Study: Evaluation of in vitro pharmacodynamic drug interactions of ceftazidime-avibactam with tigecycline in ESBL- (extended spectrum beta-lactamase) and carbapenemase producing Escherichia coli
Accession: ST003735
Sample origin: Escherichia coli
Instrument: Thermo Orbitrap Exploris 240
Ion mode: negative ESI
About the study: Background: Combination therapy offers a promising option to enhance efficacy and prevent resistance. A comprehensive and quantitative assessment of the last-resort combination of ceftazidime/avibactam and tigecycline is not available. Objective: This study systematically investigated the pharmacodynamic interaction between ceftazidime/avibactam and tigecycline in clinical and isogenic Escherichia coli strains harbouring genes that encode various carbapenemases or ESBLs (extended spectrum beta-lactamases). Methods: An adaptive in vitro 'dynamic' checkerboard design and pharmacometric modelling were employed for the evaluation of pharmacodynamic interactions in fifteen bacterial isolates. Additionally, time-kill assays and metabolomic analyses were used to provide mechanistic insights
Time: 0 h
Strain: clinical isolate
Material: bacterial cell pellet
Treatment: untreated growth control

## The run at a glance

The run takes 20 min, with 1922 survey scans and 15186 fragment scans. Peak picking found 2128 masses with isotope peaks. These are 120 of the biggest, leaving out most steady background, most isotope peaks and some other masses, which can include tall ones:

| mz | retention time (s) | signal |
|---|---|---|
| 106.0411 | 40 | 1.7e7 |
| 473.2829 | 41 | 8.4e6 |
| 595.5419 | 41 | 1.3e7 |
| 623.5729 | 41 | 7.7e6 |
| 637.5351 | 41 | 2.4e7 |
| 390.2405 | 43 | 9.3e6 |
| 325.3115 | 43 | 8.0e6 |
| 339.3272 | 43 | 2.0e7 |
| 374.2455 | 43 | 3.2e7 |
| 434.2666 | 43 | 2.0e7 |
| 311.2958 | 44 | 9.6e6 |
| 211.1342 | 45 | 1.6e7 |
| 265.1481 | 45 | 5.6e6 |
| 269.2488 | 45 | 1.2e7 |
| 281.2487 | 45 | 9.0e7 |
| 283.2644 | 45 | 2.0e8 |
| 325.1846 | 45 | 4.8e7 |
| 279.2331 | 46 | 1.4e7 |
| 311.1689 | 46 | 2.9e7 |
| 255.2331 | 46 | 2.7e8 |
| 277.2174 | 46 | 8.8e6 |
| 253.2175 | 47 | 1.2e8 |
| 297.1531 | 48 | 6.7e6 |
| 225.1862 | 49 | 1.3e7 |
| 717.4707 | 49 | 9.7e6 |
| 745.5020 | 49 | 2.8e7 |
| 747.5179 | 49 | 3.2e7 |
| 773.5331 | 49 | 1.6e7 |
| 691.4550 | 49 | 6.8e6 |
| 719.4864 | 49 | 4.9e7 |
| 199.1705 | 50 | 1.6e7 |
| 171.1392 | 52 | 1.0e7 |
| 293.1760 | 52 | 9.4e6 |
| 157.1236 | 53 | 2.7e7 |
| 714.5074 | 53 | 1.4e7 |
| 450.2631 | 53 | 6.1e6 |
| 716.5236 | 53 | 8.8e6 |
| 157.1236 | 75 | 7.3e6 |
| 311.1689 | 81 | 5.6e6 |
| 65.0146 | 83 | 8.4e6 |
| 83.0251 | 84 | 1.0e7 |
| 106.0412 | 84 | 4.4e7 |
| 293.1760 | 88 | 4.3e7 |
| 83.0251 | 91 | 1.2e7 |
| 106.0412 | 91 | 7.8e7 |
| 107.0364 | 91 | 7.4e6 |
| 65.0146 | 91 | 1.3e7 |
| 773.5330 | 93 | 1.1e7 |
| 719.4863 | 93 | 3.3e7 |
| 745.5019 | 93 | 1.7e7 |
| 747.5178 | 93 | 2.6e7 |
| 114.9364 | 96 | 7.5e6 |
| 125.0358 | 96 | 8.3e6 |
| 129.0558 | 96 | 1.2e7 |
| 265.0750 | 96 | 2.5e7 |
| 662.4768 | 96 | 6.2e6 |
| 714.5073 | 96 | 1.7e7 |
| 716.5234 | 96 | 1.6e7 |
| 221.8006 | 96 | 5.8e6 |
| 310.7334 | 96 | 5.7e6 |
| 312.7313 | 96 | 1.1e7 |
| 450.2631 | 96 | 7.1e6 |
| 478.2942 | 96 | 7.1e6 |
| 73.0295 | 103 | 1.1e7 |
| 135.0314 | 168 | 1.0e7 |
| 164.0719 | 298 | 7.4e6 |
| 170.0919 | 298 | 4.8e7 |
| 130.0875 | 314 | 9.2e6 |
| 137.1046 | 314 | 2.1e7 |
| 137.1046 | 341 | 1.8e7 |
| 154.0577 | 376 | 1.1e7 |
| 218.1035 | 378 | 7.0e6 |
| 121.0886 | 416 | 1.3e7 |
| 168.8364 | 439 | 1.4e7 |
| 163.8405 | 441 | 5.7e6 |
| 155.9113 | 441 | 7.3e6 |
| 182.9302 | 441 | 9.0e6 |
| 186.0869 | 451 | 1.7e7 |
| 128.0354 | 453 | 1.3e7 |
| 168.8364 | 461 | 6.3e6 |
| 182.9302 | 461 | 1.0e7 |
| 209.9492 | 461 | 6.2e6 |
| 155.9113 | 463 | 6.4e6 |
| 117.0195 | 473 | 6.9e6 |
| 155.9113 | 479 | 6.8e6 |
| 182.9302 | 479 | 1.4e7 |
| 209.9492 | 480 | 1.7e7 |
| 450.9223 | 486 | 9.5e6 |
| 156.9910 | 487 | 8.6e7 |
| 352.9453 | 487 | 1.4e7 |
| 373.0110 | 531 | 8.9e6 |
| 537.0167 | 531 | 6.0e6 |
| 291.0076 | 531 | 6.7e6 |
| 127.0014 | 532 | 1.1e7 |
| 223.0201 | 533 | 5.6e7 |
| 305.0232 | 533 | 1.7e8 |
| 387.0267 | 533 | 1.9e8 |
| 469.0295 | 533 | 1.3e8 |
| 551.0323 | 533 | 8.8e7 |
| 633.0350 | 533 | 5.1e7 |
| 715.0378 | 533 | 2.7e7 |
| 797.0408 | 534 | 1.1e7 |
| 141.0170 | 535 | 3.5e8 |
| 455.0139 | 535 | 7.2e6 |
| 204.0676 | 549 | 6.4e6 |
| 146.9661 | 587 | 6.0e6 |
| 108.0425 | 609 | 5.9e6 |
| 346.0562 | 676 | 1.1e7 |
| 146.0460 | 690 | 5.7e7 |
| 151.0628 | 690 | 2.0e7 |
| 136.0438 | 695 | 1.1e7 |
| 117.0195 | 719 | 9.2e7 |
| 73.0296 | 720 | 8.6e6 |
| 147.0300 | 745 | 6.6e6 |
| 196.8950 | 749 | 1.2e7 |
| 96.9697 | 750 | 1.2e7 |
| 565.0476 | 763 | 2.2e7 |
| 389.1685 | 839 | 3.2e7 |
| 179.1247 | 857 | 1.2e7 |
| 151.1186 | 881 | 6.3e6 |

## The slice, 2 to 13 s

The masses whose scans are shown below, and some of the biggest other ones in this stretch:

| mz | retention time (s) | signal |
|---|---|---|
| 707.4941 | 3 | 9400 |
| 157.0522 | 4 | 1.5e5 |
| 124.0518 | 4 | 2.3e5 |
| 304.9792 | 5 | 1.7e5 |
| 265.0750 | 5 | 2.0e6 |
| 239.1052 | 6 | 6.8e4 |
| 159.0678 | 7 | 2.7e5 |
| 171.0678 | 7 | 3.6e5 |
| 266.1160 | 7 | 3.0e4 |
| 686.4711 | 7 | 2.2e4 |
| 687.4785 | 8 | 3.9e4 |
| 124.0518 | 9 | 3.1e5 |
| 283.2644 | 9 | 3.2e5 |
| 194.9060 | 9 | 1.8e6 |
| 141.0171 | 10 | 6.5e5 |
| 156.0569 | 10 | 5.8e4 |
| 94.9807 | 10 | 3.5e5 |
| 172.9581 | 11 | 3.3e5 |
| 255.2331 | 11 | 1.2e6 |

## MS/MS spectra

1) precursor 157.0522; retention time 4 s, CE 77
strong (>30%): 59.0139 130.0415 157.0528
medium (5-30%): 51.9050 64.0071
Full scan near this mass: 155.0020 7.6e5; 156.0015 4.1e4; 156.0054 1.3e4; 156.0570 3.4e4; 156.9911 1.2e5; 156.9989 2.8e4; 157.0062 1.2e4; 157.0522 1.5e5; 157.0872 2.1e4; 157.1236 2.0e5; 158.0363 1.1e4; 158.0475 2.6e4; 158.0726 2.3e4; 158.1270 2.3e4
Composition C8H5N4-; not identified further. A better scan would help confirm this. The spectrum may be mixed.

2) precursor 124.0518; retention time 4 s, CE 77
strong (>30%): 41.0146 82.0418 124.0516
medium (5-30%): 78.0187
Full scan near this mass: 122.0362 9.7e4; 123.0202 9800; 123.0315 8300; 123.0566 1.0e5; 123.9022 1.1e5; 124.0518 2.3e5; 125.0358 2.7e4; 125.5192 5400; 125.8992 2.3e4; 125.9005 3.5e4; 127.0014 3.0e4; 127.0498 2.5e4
Likely formula C5H7N3O ([M-H]-, ion C5H6N3O-).
Annotated peaks:
82.0418: C3H4N3- (C2H2O lost)
124.0516: C5H6N3O- (precursor)

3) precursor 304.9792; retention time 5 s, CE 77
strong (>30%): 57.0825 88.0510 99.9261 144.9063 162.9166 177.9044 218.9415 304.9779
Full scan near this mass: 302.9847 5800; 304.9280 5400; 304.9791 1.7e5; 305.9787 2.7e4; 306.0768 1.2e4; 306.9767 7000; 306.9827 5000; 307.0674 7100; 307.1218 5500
Reads as inorganic or metal-containing ion.

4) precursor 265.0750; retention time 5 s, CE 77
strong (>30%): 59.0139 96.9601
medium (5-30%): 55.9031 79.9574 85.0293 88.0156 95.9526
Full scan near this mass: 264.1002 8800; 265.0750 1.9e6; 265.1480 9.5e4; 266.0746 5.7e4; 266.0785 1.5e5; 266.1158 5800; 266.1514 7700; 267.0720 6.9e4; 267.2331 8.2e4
Tentative composition C10H17O6S-. A better scan would help confirm this.
Annotated peaks:
59.0139: C2H3O2-
85.0293: C4H5O2-
96.9601: HO4S-

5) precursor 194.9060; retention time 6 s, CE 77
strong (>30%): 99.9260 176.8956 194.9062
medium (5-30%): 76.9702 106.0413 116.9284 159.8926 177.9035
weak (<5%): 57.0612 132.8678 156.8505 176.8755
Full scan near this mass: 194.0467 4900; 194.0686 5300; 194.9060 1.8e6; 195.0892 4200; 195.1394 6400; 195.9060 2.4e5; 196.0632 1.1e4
Reads as inorganic or metal-containing ion.

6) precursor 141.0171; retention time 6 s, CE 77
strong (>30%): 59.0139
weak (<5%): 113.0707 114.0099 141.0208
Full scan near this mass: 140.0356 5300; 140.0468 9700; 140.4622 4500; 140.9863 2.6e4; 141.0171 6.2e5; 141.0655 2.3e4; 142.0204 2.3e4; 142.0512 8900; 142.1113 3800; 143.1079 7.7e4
Tentative composition C4H6NaO4-. Another ion of the same compound would help confirm this.
Annotated peaks:
59.0139: C2H3O2- (C2H3NaO2 lost)

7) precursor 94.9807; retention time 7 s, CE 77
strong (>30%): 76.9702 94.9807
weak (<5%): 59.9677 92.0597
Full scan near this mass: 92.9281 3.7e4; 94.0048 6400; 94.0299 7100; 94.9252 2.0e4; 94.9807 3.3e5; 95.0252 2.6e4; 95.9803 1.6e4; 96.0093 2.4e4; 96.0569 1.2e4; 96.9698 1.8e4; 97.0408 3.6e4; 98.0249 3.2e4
Composition CH3O3S-; not identified further. A better scan would help confirm this.
Possible structures for CH4O3S [M-H]- (probability):
Methanesulfonic acid, CS(=O)(=O)O 0.26
C=S(=O)(O)O 0.04
hydroxymethanesulfinic acid, O=S(O)CO 0.03
not listed 0.67
Annotated peaks:
76.9702: CHO2S- (H2O lost)
94.9807: CH3O3S- (precursor)

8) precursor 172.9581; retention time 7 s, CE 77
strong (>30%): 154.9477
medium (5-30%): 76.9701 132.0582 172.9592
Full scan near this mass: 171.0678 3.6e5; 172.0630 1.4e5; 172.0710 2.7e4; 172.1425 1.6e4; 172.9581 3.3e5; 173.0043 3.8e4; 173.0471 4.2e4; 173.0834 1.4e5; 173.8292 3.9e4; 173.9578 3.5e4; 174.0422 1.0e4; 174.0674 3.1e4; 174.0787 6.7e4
Composition C2H5O5S2-; not identified further. A better scan would help confirm this.
Annotated peaks:
76.9701: CHO2S- (CH4O3S lost)
154.9477: C2H3O4S2- (H2O lost)
172.9592: C2H5O5S2- (precursor)

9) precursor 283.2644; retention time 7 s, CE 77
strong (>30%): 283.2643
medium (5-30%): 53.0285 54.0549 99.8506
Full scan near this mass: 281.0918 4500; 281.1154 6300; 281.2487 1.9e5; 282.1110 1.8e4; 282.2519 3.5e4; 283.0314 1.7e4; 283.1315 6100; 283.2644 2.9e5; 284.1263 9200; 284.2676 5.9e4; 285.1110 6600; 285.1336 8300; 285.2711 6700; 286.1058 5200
Composition C18H35O2-; not identified further.

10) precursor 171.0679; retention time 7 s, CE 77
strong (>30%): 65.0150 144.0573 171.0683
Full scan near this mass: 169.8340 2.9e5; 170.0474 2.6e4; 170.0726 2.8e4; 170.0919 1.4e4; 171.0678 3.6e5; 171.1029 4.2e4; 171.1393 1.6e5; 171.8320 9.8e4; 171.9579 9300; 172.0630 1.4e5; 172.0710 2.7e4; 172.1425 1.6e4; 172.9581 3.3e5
Likely formula C9H8N4 ([M-H]-, ion C9H7N4-).
Annotated peaks:
65.0150: C3HN2-
144.0573: C8H6N3- (HCN lost)
171.0683: C9H7N4- (precursor)

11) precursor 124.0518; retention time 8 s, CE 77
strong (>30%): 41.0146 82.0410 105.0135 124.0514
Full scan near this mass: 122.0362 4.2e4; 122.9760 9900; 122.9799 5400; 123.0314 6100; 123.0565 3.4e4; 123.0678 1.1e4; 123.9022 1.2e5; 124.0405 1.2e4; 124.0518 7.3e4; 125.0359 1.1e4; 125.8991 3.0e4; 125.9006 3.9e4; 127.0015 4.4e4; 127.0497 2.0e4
Likely formula C5H7N3O ([M-H]-, ion C5H6N3O-). The spectrum may be mixed.
Annotated peaks:
82.0410: C3H4N3- (C2H2O lost)
124.0514: C5H6N3O- (precursor)

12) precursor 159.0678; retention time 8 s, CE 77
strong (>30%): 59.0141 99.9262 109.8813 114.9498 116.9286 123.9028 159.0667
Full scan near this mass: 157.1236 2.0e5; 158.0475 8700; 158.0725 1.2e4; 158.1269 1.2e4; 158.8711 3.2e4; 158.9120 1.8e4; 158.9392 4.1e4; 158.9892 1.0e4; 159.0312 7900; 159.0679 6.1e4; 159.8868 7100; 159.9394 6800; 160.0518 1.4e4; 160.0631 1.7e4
Composition C8H7N4-; not identified further. A better scan would help confirm this. Much of the strong signal is not assigned to this ion. The spectrum may be mixed.

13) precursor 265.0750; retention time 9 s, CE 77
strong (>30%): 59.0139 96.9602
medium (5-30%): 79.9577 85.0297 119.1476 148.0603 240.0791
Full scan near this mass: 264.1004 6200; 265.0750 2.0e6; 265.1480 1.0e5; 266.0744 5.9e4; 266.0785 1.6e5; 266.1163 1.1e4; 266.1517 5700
Tentative composition C10H17O6S-. A better scan would help confirm this.
Annotated peaks:
59.0139: C2H3O2-
85.0297: C4H5O2-
96.9602: HO4S-

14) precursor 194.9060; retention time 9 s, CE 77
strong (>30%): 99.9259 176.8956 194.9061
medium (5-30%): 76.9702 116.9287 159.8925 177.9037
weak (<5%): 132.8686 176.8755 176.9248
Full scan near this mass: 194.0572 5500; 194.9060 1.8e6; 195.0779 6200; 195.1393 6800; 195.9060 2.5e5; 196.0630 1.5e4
Reads as inorganic or metal-containing ion.

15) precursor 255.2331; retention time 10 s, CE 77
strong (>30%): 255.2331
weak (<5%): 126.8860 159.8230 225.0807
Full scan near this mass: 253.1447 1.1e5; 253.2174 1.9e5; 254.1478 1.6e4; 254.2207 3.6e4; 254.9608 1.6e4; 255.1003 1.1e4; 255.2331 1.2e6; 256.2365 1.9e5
Tentative composition C16H31O2-.

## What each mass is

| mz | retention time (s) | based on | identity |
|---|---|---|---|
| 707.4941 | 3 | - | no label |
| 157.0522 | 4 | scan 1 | probably C8H5N4- (the spectrum may be mixed) |
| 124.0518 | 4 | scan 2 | probably C5H7N3O [M-H]- |
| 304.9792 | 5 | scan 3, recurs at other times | probably an inorganic or metal-containing ion (perhaps background, or a peak's tail) |
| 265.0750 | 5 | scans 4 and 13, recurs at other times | tentatively C10H17O6S- (perhaps background, or a peak's tail) |
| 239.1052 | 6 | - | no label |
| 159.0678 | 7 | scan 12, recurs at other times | probably C8H7N4- (the spectrum may be mixed) (perhaps background, or a peak's tail) |
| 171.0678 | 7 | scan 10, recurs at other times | probably C9H8N4 [M-H]- (perhaps background, or a peak's tail) |
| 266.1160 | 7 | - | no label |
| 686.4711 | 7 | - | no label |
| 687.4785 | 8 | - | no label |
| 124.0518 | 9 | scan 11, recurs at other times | probably C5H7N3O [M-H]- (the spectrum may be mixed) (perhaps background, or a peak's tail) |
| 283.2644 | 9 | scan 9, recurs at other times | probably C18H35O2- (perhaps background, or a peak's tail) |
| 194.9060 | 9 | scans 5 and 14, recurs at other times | probably an inorganic or metal-containing ion (perhaps background, or a peak's tail) |
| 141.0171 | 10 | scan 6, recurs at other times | tentatively C4H6NaO4- (perhaps background, or a peak's tail) |
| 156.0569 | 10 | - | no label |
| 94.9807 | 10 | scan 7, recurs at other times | probably CH3O3S- (perhaps background, or a peak's tail) |
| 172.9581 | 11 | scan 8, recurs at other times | probably C2H5O5S2- (perhaps background, or a peak's tail) |
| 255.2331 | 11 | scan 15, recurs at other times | tentatively C16H31O2- (perhaps background, or a peak's tail) |